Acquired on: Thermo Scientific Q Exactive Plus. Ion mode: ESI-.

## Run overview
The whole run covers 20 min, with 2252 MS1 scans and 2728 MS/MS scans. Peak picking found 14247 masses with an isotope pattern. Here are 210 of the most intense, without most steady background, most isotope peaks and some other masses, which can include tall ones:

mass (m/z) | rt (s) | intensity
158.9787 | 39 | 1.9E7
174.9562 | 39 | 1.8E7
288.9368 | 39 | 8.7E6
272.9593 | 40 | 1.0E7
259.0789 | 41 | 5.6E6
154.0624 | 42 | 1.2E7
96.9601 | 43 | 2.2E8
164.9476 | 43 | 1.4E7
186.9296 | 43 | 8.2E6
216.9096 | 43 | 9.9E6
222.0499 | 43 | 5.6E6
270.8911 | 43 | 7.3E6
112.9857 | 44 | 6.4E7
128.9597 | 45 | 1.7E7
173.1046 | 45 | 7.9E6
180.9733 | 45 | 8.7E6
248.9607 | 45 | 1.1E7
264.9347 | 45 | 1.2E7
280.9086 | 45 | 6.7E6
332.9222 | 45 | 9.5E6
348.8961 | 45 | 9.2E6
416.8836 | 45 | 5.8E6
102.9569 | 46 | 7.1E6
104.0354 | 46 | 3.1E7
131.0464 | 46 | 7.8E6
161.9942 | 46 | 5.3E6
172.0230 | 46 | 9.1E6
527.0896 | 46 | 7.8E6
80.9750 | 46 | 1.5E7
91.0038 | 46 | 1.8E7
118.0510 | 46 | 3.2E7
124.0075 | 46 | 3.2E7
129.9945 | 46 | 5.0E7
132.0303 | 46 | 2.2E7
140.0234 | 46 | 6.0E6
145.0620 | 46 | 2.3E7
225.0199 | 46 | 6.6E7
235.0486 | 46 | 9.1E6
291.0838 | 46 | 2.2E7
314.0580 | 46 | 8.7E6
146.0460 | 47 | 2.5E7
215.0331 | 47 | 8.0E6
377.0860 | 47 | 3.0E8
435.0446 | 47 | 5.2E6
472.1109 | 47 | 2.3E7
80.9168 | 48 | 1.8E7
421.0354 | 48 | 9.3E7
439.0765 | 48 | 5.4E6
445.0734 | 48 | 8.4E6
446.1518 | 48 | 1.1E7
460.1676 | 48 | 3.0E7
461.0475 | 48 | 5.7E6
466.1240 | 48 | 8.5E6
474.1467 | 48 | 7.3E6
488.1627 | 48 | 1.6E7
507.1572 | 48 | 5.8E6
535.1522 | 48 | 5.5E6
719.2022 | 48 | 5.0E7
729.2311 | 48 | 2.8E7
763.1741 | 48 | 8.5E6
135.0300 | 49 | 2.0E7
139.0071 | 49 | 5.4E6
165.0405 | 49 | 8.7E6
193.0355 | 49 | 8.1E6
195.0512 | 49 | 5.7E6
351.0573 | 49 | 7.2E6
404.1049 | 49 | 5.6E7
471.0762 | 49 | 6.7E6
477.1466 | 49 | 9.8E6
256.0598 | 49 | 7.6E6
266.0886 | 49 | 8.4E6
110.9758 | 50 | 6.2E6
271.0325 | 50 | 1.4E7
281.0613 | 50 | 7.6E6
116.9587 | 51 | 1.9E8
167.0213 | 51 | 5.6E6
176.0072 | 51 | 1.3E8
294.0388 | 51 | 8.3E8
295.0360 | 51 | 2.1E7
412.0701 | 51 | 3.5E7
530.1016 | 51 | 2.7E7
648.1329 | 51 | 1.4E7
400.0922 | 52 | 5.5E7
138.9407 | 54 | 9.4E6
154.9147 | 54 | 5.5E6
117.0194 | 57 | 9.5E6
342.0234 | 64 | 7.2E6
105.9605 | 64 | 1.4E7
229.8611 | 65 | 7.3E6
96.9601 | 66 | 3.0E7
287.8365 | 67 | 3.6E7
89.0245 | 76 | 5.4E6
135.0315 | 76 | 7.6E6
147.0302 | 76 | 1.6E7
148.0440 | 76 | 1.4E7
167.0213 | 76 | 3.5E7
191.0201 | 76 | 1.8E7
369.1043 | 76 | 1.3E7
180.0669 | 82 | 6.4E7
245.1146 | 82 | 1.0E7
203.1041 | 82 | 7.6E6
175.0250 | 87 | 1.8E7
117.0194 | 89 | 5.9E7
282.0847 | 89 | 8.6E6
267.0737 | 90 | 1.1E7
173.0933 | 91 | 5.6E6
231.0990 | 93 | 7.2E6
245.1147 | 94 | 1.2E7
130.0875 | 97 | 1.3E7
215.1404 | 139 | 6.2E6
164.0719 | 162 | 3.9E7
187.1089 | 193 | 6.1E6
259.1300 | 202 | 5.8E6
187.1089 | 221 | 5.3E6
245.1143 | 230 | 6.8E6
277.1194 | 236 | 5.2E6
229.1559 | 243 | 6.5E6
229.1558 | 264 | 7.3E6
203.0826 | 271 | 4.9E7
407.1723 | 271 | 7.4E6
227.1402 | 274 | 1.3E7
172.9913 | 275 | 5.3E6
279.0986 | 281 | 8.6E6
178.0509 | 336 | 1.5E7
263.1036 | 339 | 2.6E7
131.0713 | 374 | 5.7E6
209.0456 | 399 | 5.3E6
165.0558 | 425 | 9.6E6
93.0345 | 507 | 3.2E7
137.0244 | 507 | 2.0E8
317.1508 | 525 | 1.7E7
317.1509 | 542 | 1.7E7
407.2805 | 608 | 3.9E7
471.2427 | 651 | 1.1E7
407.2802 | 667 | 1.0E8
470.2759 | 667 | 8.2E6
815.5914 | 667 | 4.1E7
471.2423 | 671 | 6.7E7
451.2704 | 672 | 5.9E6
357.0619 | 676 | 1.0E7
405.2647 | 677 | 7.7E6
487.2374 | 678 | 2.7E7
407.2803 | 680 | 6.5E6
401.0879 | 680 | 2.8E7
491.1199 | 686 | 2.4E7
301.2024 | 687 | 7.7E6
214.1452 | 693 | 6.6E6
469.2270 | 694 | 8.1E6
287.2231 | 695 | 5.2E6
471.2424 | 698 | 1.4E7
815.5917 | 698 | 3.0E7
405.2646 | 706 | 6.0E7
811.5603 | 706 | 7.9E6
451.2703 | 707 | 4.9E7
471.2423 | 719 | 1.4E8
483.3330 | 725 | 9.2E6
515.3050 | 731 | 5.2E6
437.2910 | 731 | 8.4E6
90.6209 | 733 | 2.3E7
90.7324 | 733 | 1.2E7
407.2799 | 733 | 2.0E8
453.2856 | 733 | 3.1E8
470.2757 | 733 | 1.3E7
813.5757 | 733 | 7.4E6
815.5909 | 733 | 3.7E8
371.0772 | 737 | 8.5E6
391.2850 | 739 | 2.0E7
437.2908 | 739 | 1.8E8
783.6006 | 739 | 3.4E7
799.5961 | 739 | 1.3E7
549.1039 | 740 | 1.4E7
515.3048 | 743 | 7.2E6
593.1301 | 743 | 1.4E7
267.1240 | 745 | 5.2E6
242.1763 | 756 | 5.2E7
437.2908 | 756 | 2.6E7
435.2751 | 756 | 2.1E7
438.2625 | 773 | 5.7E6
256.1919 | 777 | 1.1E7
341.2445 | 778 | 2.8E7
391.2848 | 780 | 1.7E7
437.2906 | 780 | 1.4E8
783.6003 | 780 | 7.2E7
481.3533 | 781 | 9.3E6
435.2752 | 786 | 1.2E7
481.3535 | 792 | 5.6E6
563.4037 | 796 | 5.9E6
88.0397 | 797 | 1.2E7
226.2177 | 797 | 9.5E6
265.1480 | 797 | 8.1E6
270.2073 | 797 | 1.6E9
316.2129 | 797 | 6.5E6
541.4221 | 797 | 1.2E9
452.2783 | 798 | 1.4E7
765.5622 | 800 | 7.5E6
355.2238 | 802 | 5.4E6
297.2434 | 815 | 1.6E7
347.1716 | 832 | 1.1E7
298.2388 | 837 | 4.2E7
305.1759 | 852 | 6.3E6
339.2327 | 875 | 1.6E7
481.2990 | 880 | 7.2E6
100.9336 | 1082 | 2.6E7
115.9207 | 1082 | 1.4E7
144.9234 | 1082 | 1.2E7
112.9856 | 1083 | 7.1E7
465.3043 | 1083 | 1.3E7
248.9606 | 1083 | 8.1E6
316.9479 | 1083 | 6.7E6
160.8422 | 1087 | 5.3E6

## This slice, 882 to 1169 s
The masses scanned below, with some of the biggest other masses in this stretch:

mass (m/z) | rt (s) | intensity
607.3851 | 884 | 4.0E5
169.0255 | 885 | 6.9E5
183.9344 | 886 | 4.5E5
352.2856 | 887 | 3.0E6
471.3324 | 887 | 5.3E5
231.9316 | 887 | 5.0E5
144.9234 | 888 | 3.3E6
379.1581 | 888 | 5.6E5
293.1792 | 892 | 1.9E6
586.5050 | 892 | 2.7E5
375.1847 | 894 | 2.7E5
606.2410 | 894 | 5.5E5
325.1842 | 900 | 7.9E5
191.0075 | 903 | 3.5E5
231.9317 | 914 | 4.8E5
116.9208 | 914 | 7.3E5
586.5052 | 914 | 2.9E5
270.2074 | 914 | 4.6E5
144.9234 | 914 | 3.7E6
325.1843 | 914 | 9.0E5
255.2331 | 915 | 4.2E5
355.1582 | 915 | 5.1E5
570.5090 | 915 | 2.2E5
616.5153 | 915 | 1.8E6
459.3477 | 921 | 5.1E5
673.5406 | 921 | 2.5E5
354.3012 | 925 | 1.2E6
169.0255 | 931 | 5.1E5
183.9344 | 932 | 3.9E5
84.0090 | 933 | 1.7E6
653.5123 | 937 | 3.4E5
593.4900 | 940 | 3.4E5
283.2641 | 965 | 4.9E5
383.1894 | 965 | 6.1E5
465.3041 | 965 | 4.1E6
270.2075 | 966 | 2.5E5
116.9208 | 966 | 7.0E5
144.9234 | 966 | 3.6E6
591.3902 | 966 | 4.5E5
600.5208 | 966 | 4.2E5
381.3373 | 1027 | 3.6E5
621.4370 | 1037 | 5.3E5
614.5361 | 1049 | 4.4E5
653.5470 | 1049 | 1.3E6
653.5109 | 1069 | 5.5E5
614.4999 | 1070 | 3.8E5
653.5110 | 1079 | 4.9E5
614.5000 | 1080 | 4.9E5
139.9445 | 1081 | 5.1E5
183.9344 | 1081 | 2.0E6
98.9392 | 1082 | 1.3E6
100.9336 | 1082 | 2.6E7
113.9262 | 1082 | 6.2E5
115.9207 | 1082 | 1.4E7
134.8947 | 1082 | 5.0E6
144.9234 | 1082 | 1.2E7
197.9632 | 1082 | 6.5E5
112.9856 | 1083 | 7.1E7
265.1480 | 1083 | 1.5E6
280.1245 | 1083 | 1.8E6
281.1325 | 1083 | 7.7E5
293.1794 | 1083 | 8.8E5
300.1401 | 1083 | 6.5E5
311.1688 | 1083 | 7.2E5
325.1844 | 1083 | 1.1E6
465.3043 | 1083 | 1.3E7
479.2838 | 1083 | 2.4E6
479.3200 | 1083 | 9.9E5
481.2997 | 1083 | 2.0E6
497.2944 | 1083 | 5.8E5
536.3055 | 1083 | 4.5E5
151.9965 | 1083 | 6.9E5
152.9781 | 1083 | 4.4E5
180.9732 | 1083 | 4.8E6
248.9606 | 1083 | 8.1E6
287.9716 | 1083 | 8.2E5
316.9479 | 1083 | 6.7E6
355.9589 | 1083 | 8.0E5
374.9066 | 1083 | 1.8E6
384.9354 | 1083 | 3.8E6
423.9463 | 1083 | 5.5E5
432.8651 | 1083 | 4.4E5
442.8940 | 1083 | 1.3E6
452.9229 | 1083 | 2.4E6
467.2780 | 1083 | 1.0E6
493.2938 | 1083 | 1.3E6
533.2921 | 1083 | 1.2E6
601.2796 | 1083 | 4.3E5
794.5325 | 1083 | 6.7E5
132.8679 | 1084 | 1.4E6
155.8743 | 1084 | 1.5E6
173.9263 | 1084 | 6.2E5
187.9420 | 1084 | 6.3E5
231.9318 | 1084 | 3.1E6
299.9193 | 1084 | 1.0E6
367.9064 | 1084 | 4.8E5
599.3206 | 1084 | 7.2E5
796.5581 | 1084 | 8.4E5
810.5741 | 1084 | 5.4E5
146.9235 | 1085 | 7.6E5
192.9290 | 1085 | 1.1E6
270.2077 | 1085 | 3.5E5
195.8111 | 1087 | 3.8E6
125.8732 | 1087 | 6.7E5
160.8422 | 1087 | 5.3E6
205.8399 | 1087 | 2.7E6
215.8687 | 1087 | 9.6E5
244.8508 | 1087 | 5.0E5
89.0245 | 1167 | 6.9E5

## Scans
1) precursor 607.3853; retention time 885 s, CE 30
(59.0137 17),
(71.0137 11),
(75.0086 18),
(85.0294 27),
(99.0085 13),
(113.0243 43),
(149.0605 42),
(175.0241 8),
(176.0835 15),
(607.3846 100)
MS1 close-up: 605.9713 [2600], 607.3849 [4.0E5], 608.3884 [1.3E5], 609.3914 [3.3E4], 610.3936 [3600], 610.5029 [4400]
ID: C34H55O9-; most likely C34H56O9 as [M-H]-. No structure assigned. Confidence 0.98.
Peaks:
607.3846 = precursor
176.0835 = C11H12O2-•
175.0241 = C6H7O6-
149.0605 = C9H9O2-
113.0243 = C5H5O3-
99.0085 = C4H3O3-
85.0294 = C4H5O2-
75.0086 = C2H3O3-
71.0137 = C3H3O2-
59.0137 = C2H3O2-

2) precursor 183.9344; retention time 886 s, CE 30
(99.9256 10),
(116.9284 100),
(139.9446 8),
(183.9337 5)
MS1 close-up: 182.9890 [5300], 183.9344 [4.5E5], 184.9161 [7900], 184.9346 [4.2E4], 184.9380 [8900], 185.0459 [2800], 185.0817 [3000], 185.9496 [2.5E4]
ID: Reads as inorganic or metal-containing ion. Confidence 0.80.

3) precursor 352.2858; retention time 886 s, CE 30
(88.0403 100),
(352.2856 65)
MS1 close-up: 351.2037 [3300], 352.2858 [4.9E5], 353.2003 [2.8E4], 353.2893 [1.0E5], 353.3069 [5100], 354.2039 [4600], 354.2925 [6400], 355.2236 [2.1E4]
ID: C21H38NO3-; most likely C21H39NO3 as [M-H]-. No structure assigned. Confidence 0.95. Likely class: Carboxylic acids and derivatives.
Peaks:
352.2856 = precursor
88.0403 = C3H6NO2-

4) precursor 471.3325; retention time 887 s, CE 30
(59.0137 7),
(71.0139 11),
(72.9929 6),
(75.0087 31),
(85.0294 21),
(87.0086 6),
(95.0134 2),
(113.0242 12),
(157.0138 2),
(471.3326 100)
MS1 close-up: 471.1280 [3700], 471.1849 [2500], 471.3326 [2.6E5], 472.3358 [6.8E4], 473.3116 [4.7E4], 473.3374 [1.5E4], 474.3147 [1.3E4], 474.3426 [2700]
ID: Tentative composition C26H47O7-. Confidence 0.90.
Peaks:
471.3326 = precursor
157.0138 = C6H5O5-
113.0242 = C5H5O3-
95.0134 = C5H3O2-
87.0086 = C3H3O3-
85.0294 = C4H5O2-
75.0087 = C2H3O3-
72.9929 = C2HO3-
71.0139 = C3H3O2-
59.0137 = C2H3O2-

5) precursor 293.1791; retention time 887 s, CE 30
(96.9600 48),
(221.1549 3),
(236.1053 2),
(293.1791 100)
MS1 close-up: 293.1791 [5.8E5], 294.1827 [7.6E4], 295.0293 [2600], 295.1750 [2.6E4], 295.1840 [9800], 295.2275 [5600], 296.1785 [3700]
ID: C14H29O4S-; most likely C14H30O4S as [M-H]-. No structure assigned. Confidence 0.99. Likely class: Organic sulfuric acids and derivatives.
Peaks:
293.1791 = precursor
221.1549 = C14H21O2-
96.9600 = HO4S-

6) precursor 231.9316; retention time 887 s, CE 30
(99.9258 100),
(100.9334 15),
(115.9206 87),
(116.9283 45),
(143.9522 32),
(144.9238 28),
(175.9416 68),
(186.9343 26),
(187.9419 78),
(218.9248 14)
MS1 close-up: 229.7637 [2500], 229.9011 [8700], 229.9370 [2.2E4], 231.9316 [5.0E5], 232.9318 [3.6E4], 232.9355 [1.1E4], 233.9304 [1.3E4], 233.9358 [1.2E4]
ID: Reads as inorganic or metal-containing ion. Confidence 0.80.

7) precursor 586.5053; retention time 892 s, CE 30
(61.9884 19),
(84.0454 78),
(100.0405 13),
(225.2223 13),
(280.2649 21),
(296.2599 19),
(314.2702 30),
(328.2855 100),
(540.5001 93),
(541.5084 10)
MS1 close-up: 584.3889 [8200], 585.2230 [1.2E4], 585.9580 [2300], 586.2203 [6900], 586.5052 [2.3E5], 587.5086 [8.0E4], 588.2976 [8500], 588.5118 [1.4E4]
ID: The ion is C34H68NO6-. Confidence 1.00.
Peaks:
540.5001 = C33H66NO4-
328.2855 = C19H38NO3-
314.2702 = C18H36NO3-
296.2599 = C18H34NO2-
280.2649 = C18H34NO-
225.2223 = C15H29O-
100.0405 = C4H6NO2-
84.0454 = C4H6NO-

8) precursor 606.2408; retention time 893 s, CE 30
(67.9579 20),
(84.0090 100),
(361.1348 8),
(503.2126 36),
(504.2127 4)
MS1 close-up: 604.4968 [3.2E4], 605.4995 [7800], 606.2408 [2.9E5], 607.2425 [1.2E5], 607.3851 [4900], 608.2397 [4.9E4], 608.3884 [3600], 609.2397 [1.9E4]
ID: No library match. Candidate ion formulas, none certain: C26H40NO15-, score 0.89. If right, neutral C26H41NO15, [M-H]-. Under C26H40NO15-: assigned ions: 503.2126 C23H35O12-, 361.1348 C12H25O12-, 84.0090 C3H2NO2-.

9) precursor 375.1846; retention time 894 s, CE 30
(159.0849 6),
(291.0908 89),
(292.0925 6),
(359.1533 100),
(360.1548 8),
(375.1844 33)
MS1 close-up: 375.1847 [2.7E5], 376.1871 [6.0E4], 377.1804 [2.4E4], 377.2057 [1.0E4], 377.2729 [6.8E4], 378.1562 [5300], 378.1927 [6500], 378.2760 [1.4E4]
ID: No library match. Candidate ion formulas, none certain: C20H28N2O3P-, score 0.56; C21H28ClN2O2-, score 0.09. If right, neutral C20H29N2O3P, [M-H]-. Under C20H28N2O3P-: fragment formulas: 359.1533 C19H24N2O3P-, 291.0908 C14H16N2O3P-.

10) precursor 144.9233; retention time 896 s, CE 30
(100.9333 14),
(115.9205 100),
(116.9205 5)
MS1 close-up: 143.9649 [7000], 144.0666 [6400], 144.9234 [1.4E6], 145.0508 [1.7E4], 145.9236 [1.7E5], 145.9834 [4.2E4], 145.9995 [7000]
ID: Reads as inorganic or metal-containing ion. Confidence 0.80.

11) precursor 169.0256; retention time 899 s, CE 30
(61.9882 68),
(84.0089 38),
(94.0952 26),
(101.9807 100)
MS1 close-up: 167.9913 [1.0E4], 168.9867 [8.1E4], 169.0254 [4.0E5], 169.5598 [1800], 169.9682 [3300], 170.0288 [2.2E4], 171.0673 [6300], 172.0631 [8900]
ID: Tentative composition C6H5N2O4-. Some main peaks are unassigned, so the spectrum may be mixed.

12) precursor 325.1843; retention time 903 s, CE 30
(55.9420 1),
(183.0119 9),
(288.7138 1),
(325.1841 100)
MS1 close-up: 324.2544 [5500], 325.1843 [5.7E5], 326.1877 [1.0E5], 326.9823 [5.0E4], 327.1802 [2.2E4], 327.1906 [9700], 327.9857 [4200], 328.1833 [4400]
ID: C18H29O3S-; most likely C18H30O3S as [M-H]-. No structure assigned. Confidence 0.76. Likely class: Benzene and substituted derivatives.
Peaks:
325.1841 = precursor
183.0119 = C8H7O3S-

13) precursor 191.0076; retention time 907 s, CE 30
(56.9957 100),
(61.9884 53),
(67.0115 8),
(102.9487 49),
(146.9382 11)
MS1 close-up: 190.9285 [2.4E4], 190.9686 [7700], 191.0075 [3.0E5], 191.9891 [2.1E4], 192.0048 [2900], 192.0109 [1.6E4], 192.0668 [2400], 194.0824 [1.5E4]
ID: Tentative composition C6H4N2NaO4-. This ion alone may not settle the call.

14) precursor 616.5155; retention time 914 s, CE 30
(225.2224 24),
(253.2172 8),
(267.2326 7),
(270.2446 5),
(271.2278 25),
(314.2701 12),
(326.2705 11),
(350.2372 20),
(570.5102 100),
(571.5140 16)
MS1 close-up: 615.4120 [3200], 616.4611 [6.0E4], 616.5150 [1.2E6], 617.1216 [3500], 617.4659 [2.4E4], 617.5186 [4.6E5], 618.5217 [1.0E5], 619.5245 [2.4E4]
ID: The ion is C35H70NO7-. Confidence 0.99.
Peaks:
570.5102 = C34H68NO5-
326.2705 = C19H36NO3-
314.2701 = C18H36NO3-
271.2278 = C16H31O3-
270.2446 = C16H32NO2-
267.2326 = C17H31O2-
253.2172 = C16H29O2-
225.2224 = C15H29O-

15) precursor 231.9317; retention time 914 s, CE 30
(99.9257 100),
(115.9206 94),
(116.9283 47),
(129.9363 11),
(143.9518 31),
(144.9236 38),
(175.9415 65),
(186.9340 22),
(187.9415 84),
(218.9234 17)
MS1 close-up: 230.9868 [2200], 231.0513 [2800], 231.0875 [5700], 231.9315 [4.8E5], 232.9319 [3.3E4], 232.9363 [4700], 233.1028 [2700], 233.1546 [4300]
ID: Reads as inorganic or metal-containing ion. Confidence 0.80.

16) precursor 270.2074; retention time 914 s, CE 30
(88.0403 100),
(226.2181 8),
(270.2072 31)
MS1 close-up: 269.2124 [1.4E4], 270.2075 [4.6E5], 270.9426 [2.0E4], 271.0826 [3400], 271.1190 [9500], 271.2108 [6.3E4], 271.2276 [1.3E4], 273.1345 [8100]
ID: [M-H]- of C15H29NO3; probably N-Dodecanoyl-N-methylglycine, CCCCCCCCCCCC(=O)N(C)CC(=O)O or a near isomer. Confidence 0.84. Likely class: Carboxylic acids and derivatives.
Peaks:
270.2072 = precursor
226.2181 = C14H28NO-
88.0403 = C3H6NO2-
Ranked candidates for C15H29NO3 [M-H]-:
0.40 N-Dodecanoyl-N-methylglycine, CCCCCCCCCCCC(=O)N(C)CC(=O)O
0.06 2-(dodecanoylamino)propanoic acid, CCCCCCCCCCCC(=O)NC(C)C(=O)O
0.54 none of these

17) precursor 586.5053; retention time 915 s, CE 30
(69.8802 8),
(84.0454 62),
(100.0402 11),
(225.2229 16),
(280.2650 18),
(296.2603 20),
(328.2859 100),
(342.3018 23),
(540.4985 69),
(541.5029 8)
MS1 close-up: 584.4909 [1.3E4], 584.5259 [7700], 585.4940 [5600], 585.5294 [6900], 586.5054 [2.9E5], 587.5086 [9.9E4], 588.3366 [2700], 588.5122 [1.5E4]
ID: The ion is C34H68NO6-. Confidence 1.00. Likely class: Sphingolipids.
Peaks:
540.4985 = C33H66NO4-
342.3018 = C20H40NO3-
328.2859 = C19H38NO3-
296.2603 = C18H34NO2-
280.2650 = C18H34NO-
225.2229 = C15H29O-
100.0402 = C4H6NO2-
84.0454 = C4H6NO-

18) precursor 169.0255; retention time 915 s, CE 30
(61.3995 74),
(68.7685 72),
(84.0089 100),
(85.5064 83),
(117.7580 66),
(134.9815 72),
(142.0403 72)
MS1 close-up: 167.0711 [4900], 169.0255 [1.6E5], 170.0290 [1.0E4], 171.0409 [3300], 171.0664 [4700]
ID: The ion is C6H5N2O4-. Some main peaks are unassigned, so the spectrum may be mixed.

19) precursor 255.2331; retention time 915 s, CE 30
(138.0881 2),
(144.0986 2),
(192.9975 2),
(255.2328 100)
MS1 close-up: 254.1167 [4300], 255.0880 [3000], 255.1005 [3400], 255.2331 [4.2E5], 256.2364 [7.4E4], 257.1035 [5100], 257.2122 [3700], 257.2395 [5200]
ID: The ion is C16H31O2-.

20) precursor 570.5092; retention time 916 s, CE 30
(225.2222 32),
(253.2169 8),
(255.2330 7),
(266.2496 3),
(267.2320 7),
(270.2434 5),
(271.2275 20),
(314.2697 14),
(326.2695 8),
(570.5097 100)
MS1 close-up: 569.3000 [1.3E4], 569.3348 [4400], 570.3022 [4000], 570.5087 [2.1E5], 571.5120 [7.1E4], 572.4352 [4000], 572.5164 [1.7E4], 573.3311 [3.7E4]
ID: Comes out with scan 14, which has this ion among its fragments, so it may be a piece formed before the scan. Going by this scan only: Probably Cer 34:0;O4, C34H69NO5, as [M-H]-. Confidence 0.75.
Peaks:
570.5097 = precursor
326.2695 = C19H36NO3-
314.2697 = C18H36NO3-
271.2275 = C16H31O3-
270.2434 = C16H32NO2-
267.2320 = C17H31O2-
266.2496 = C17H32NO-
255.2330 = C16H31O2-
253.2169 = C16H29O2-
225.2222 = C15H29O-

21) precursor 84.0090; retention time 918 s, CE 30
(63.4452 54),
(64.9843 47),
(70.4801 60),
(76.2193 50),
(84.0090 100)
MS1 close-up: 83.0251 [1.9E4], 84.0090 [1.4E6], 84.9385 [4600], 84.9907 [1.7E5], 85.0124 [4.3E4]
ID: The ion is C3H2NO2-. May be an in-source fragment. Some main peaks are unassigned, so the spectrum may be mixed.

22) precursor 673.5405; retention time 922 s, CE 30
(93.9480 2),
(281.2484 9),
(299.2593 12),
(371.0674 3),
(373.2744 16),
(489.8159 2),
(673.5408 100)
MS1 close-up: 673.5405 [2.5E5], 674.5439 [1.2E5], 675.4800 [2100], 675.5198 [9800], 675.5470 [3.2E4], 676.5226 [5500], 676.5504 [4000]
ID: Tentative composition C42H73O6-. Confidence 0.52.
Peaks:
673.5408 = precursor
373.2744 = C24H37O3-
299.2593 = C18H35O3-
281.2484 = C18H33O2-

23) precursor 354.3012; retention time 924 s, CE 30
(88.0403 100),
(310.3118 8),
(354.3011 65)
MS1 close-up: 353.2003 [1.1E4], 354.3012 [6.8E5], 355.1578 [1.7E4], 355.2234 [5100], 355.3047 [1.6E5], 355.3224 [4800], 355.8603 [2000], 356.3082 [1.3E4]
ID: [M-H]- of C21H41NO3; a weak lead is N-Stearoyl alanine, CCCCCCCCCCCCCCCCCC(=O)NC(C)C(=O)O or something close to it. Confidence 0.54. Likely class: Carboxylic acids and derivatives.
Peaks:
354.3011 = precursor
310.3118 = C20H40NO-
88.0403 = C3H6NO2-
Ranked candidates for C21H41NO3 [M-H]-:
0.42 N-Stearoyl alanine, CCCCCCCCCCCCCCCCCC(=O)NC(C)C(=O)O
0.26 2-[methyl(octadecanoyl)amino]acetic acid, CCCCCCCCCCCCCCCCCC(=O)N(C)CC(=O)O
0.32 none of these

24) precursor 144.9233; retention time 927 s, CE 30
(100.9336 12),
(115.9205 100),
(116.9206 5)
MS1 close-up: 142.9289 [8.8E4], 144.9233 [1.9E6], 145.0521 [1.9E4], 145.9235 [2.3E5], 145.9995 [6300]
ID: Reads as inorganic or metal-containing ion. Confidence 0.80.

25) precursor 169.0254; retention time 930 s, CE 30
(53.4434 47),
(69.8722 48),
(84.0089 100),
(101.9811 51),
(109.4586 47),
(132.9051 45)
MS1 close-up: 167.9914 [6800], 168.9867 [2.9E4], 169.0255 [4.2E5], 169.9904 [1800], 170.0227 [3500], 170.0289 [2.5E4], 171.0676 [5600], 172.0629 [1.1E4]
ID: The ion is C6H5N2O4-. Some main peaks are unassigned, so the spectrum may be mixed.

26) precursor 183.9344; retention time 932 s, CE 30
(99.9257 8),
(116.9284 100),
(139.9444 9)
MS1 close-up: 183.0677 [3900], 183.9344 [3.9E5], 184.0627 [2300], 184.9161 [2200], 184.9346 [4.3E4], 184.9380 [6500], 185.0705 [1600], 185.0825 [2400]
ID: Reads as inorganic or metal-containing ion. Confidence 0.80.

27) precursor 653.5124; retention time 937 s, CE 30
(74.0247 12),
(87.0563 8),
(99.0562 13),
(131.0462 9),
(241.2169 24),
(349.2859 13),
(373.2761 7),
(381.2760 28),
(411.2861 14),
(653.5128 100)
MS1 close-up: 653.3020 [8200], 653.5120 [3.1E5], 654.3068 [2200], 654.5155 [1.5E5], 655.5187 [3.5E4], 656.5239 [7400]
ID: C37H69N2O7-; most likely C37H70N2O7 as [M-H]-. No structure assigned. Confidence 0.96. Likely class: Carboxylic acids and derivatives.
Peaks:
653.5128 = precursor
411.2861 = C22H39N2O5-
381.2760 = C21H37N2O4-
349.2859 = C21H37N2O2-
241.2169 = C15H29O2-
131.0462 = C4H7N2O3-
99.0562 = C4H7N2O-
87.0563 = C3H7N2O-
74.0247 = C2H4NO2-
Ranked candidates for C37H70N2O7 [M-H]-:
0.48 CC(C)CCCCCCCCCCCC(=O)OC(CCCCCCCCCCCC(C)C)CC(=O)NCC(=O)NC(CO)C(=O)O
0.09 CCCC(C)CCCCCCCCCC(CC(=O)NCC(=O)NC(CO)C(=O)O)OC(=O)CCCCCCCCCCCC(C)C
0.08 NAGlySer 15:0/17:0, CCCCCCCCCCCCCCC(=O)OC(CCCCCCCC)CCCCCCCC(=O)NCC(=O)NC(CO)C(=O)O
0.35 none of these

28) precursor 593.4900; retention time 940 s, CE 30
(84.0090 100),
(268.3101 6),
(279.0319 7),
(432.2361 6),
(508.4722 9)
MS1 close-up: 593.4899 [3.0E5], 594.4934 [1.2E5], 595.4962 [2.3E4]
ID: Tentative composition C35H65N2O5-. This ion alone may not settle the call. Confidence 0.78.
Peaks:
508.4722 = C32H62NO3-
84.0090 = C3H2NO2-

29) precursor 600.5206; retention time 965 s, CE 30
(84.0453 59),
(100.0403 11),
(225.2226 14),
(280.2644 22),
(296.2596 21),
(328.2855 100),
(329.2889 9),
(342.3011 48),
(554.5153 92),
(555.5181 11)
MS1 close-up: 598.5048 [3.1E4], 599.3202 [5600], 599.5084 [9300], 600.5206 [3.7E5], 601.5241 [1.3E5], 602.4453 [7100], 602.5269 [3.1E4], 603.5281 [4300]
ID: The ion is C35H70NO6-. Confidence 1.00. Likely class: Sphingolipids.
Peaks:
554.5153 = C34H68NO4-
342.3011 = C20H40NO3-
328.2855 = C19H38NO3-
296.2596 = C18H34NO2-
280.2644 = C18H34NO-
225.2226 = C15H29O-
100.0403 = C4H6NO2-
84.0453 = C4H6NO-

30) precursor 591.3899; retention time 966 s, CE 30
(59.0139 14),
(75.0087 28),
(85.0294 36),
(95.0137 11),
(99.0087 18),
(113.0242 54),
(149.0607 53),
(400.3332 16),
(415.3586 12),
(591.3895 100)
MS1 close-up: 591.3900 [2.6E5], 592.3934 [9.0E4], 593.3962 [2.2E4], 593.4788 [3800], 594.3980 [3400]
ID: The ion is C34H55O8-. Confidence 0.97. Likely class: Prenol lipids.
Peaks:
591.3895 = precursor
415.3586 = C28H47O2-
400.3332 = C27H44O2-•
149.0607 = C9H9O2-
113.0242 = C5H5O3-
99.0087 = C4H3O3-
95.0137 = C5H3O2-
85.0294 = C4H5O2-
75.0087 = C2H3O3-
59.0139 = C2H3O2-

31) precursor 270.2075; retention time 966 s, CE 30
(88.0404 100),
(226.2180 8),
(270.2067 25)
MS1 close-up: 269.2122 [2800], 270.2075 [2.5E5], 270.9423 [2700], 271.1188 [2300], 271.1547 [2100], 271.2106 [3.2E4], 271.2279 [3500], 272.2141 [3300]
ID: [M-H]- of C15H29NO3; a weak lead is N-Dodecanoyl-N-methylglycine, CCCCCCCCCCCC(=O)N(C)CC(=O)O or something close to it. Confidence 0.52. Likely class: Carboxylic acids and derivatives.
Peaks:
270.2067 = precursor
226.2180 = C14H28NO-
88.0404 = C3H6NO2-
Ranked candidates for C15H29NO3 [M-H]-:
0.48 N-Dodecanoyl-N-methylglycine, CCCCCCCCCCCC(=O)N(C)CC(=O)O
0.12 2-(dodecanoylamino)propanoic acid, CCCCCCCCCCCC(=O)NC(C)C(=O)O
0.40 none of these

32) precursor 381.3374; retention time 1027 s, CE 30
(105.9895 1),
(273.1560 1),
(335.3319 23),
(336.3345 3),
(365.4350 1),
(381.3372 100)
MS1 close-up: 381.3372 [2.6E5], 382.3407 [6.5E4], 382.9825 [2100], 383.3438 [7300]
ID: The ion is C24H45O3-. Confidence 0.99. Likely class: Fatty Acyls.
Peaks:
381.3372 = precursor
335.3319 = C23H43O-

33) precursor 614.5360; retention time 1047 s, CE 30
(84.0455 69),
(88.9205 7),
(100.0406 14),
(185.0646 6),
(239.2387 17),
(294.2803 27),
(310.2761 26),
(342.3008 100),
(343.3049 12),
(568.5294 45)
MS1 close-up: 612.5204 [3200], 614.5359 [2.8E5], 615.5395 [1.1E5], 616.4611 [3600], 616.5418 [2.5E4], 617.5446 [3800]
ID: The ion is C36H72NO6-. Confidence 1.00. Likely class: Sphingolipids.
Peaks:
568.5294 = C35H70NO4-
342.3008 = C20H40NO3-
310.2761 = C19H36NO2-
294.2803 = C19H36NO-
239.2387 = C16H31O-
100.0406 = C4H6NO2-
84.0455 = C4H6NO-

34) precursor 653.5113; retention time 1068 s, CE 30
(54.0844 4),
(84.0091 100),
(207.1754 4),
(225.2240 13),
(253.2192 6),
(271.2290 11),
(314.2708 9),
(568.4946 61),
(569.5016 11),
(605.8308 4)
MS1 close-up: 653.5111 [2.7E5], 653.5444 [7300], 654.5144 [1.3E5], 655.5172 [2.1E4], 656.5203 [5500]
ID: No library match. Candidate ion formulas, none certain: C37H69N2O7-, score 0.50.

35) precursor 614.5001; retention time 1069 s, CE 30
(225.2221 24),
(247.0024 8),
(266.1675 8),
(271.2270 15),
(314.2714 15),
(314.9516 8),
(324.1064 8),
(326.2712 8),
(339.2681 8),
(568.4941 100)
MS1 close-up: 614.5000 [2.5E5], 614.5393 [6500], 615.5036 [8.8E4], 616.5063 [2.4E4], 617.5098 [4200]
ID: The ion is C35H68NO7-. Confidence 0.99. Likely class: Sphingolipids.
Peaks:
568.4941 = C34H66NO5-
271.2270 = C16H31O3-
225.2221 = C15H29O-

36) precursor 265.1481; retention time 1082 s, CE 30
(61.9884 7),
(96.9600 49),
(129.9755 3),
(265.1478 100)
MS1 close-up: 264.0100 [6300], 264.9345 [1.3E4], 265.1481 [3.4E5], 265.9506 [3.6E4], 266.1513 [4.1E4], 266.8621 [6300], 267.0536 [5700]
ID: The ion is C12H25O4S-. Confidence 1.00.
Peaks:
265.1478 = precursor
96.9600 = HO4S-

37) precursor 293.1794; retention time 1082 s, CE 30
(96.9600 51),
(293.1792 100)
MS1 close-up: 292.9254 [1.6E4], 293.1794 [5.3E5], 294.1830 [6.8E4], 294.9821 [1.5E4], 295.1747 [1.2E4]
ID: C14H29O4S-; most likely C14H30O4S as [M-H]-. No structure assigned. Confidence 0.97. Likely class: Organic sulfuric acids and derivatives.
Peaks:
293.1792 = precursor
96.9600 = HO4S-

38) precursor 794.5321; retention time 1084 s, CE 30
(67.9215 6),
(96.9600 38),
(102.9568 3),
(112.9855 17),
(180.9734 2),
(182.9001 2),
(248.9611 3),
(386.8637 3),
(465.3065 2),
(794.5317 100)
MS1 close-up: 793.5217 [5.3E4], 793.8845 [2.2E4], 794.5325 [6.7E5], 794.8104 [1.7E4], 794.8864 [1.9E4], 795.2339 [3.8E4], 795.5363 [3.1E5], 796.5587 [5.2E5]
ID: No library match. Formula: undetermined.

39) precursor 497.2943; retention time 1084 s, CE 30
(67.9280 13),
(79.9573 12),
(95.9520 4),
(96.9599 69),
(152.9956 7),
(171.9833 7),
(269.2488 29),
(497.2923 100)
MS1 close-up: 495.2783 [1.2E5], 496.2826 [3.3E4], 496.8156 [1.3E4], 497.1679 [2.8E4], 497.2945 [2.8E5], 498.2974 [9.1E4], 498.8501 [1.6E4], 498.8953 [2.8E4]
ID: C27H45O6S-; most likely C27H46O6S as [M-H]-. No structure assigned. Confidence 0.89.
Peaks:
497.2923 = precursor
269.2488 = C17H33O2-
171.9833 = C6H4O4S-•
96.9599 = HO4S-
Ranked candidates for C27H46O6S [M-H]-:
0.14 C=C(C)CCCC(COS(=O)(=O)O)C1CCC2C3CCC4C(O)C(O)CCC4(C)C3CCC12C
0.03 CC(C)C(CCC(C)C1CCC2C3C(O)C=C4CC(O)CCC4(C)C3CCC12C)OS(=O)(=O)O (in silico)
0.83 none of these

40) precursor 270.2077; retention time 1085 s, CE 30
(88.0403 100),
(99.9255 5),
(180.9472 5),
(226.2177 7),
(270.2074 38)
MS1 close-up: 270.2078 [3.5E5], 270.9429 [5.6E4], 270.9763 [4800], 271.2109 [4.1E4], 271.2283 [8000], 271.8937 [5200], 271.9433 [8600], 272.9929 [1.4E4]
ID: [M-H]- of C15H29NO3; probably N-Dodecanoyl-N-methylglycine, CCCCCCCCCCCC(=O)N(C)CC(=O)O or a near isomer. Confidence 0.80. Likely class: Carboxylic acids and derivatives.
Peaks:
270.2074 = precursor
226.2177 = C14H28NO-
88.0403 = C3H6NO2-
Ranked candidates for C15H29NO3 [M-H]-:
0.37 N-Dodecanoyl-N-methylglycine, CCCCCCCCCCCC(=O)N(C)CC(=O)O
0.06 2-(dodecanoylamino)propanoic acid, CCCCCCCCCCCC(=O)NC(C)C(=O)O
0.57 none of these

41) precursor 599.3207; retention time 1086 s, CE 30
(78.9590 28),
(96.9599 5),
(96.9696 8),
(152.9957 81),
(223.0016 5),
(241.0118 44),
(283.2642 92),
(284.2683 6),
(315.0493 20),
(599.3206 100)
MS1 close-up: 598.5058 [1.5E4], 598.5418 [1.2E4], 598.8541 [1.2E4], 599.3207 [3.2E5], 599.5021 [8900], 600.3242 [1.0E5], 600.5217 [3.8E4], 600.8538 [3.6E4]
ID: LPI 18:0, C27H53O12P, [M-H]-; lysophosphatidylinositol by its class-specific fragments.
Peaks:
599.3206 = precursor
315.0493 = C9H16O10P-
283.2642 = C18H35O2-
241.0118 = C6H10O8P-
223.0016 = C6H8O7P-
152.9957 = C3H6O5P-
96.9696 = H2O4P-
78.9590 = O3P-

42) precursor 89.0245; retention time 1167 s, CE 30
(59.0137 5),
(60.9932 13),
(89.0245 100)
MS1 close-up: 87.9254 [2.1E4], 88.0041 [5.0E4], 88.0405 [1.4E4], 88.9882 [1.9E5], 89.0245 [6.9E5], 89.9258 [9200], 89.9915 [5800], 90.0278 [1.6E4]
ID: C3H5O3-; most likely C3H6O3 as [M-H]-. No structure assigned. Confidence 0.98.
Peaks:
89.0245 = precursor
60.9932 = CHO3-
59.0137 = C2H3O2-
Ranked candidates for C3H6O3 [M-H]-:
0.16 3-hydroxypropionic acid, O=C(O)CCO
0.08 Lactic acid, CC(O)C(=O)O
0.08 monoethyl carbonate, CCOC(=O)O
0.07 oxetane-2,2-diol, OC1(O)CCO1
0.05 Methoxyacetic acid, COCC(=O)O
0.56 none of these

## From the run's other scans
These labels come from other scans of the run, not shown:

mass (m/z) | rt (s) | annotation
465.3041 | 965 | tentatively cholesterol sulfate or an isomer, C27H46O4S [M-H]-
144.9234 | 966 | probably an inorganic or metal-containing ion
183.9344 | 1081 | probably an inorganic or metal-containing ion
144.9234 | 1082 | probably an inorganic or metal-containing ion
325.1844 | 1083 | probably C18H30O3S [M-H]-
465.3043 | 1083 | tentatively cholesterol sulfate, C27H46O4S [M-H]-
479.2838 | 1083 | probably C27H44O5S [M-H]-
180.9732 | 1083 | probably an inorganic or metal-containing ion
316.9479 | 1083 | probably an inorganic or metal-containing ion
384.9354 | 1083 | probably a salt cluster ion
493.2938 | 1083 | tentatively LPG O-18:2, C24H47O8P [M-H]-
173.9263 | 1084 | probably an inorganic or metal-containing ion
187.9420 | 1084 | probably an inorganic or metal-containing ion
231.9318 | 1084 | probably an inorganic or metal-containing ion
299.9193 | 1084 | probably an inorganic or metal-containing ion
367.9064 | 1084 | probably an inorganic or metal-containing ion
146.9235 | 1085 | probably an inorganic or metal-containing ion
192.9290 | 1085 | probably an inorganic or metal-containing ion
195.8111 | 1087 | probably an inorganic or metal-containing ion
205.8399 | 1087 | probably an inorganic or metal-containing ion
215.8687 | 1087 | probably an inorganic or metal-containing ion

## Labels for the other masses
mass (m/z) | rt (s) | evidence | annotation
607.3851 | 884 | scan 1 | probably C34H56O9 [M-H]-
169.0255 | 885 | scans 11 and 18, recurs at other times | tentatively C6H5N2O4- (the spectrum may be mixed) (perhaps background, or a peak's tail)
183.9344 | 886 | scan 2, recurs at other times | probably an inorganic or metal-containing ion (perhaps background, or a peak's tail)
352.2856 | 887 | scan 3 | probably C21H39NO3 [M-H]-
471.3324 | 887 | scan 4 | tentatively C26H47O7-
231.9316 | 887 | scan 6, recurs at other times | probably an inorganic or metal-containing ion (perhaps background, or a peak's tail)
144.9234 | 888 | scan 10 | probably an inorganic or metal-containing ion
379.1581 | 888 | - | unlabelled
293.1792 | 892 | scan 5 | probably C14H30O4S [M-H]-
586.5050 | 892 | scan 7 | C34H68NO6-
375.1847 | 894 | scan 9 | unlabelled
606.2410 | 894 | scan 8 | unlabelled
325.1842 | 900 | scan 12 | probably C18H30O3S [M-H]-
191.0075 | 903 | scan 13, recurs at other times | tentatively C6H4N2NaO4- (perhaps background, or a peak's tail)
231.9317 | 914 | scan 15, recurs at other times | probably an inorganic or metal-containing ion (perhaps background, or a peak's tail)
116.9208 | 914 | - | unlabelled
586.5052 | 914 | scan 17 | C34H68NO6-
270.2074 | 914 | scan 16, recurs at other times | likely N-Dodecanoyl-N-methylglycine or an isomer, C15H29NO3 [M-H]-, usually a lab contaminant (perhaps background, or a peak's tail)
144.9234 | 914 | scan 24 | probably an inorganic or metal-containing ion
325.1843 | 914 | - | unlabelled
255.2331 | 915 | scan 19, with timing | C16H31O2-, probably an in-source fragment of the molecule that gives 570.5090 (likely Cer 34:0;O4)
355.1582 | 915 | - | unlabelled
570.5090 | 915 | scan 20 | likely Cer 34:0;O4, C34H69NO5 [M-H]-
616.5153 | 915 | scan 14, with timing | probably [M+HCOO]- of the molecule that gives 570.5090 (likely Cer 34:0;O4)
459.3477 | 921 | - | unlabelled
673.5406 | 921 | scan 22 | tentatively C42H73O6-
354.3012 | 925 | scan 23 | tentatively N-Stearoyl alanine or an isomer, C21H41NO3 [M-H]-
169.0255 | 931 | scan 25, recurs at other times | probably C6H5N2O4- (the spectrum may be mixed) (perhaps background, or a peak's tail)
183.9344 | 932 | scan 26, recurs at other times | probably an inorganic or metal-containing ion (perhaps background, or a peak's tail)
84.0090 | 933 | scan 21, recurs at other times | probably C3H2NO2- (the spectrum may be mixed) (perhaps background, or a peak's tail)
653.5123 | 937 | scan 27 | probably C37H70N2O7 [M-H]-
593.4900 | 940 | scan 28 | tentatively C35H65N2O5-
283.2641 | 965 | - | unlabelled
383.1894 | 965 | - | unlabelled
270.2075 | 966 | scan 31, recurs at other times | tentatively N-Dodecanoyl-N-methylglycine or an isomer, C15H29NO3 [M-H]-, usually a lab contaminant (perhaps background, or a peak's tail)
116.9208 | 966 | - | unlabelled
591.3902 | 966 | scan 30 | C34H55O8-
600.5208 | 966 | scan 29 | C35H70NO6-
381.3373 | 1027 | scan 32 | C24H45O3-
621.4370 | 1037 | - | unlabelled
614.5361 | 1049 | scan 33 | C36H72NO6-
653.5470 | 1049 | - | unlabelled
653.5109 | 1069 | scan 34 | unlabelled
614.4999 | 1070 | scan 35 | C35H68NO7-
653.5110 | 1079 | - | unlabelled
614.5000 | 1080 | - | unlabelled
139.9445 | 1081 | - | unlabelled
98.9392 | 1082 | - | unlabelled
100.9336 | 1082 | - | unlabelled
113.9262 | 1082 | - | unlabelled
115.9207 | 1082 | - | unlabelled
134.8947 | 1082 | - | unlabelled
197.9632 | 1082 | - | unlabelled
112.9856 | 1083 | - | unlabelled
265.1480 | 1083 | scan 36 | C12H25O4S-
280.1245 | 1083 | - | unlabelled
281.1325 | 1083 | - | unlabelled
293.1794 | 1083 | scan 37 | probably C14H30O4S [M-H]-
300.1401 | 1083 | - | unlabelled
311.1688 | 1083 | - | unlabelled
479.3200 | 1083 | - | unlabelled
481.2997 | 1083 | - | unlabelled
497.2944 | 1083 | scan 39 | probably C27H46O6S [M-H]-
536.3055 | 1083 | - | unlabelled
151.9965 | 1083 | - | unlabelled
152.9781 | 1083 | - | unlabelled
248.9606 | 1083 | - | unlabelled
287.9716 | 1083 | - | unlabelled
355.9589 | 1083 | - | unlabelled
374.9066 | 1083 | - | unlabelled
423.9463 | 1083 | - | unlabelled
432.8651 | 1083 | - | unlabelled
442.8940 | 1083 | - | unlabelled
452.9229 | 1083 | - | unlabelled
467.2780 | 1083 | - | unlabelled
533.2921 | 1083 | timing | probably [M-H+HCOONa]- of the molecule that gives 465.3043 (tentatively cholesterol sulfate)
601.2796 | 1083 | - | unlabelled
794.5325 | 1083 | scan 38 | unlabelled
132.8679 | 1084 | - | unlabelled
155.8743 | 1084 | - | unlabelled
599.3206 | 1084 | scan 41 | LPI 18:0, C27H53O12P [M-H]-
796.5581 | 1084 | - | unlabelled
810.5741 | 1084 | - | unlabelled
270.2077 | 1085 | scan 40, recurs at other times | likely N-Dodecanoyl-N-methylglycine or an isomer, C15H29NO3 [M-H]-, usually a lab contaminant (perhaps background, or a peak's tail)
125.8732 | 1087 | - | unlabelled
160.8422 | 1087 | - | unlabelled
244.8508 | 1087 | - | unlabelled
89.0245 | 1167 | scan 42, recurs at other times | probably C3H6O3 [M-H]- (perhaps background, or a peak's tail)

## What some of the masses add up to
- At 915 s, 3 masses probably come from one molecule, likely Cer 34:0;O4 (C34H69NO5): 570.5090 [M-H]-, 616.5153 [M+HCOO]- and 255.2331 fragment.
- At 1083 s, 2 masses probably come from one molecule, tentatively cholesterol sulfate (C27H46O4S): 465.3043 [M-H]- and 533.2921 [M-H+HCOONa]-.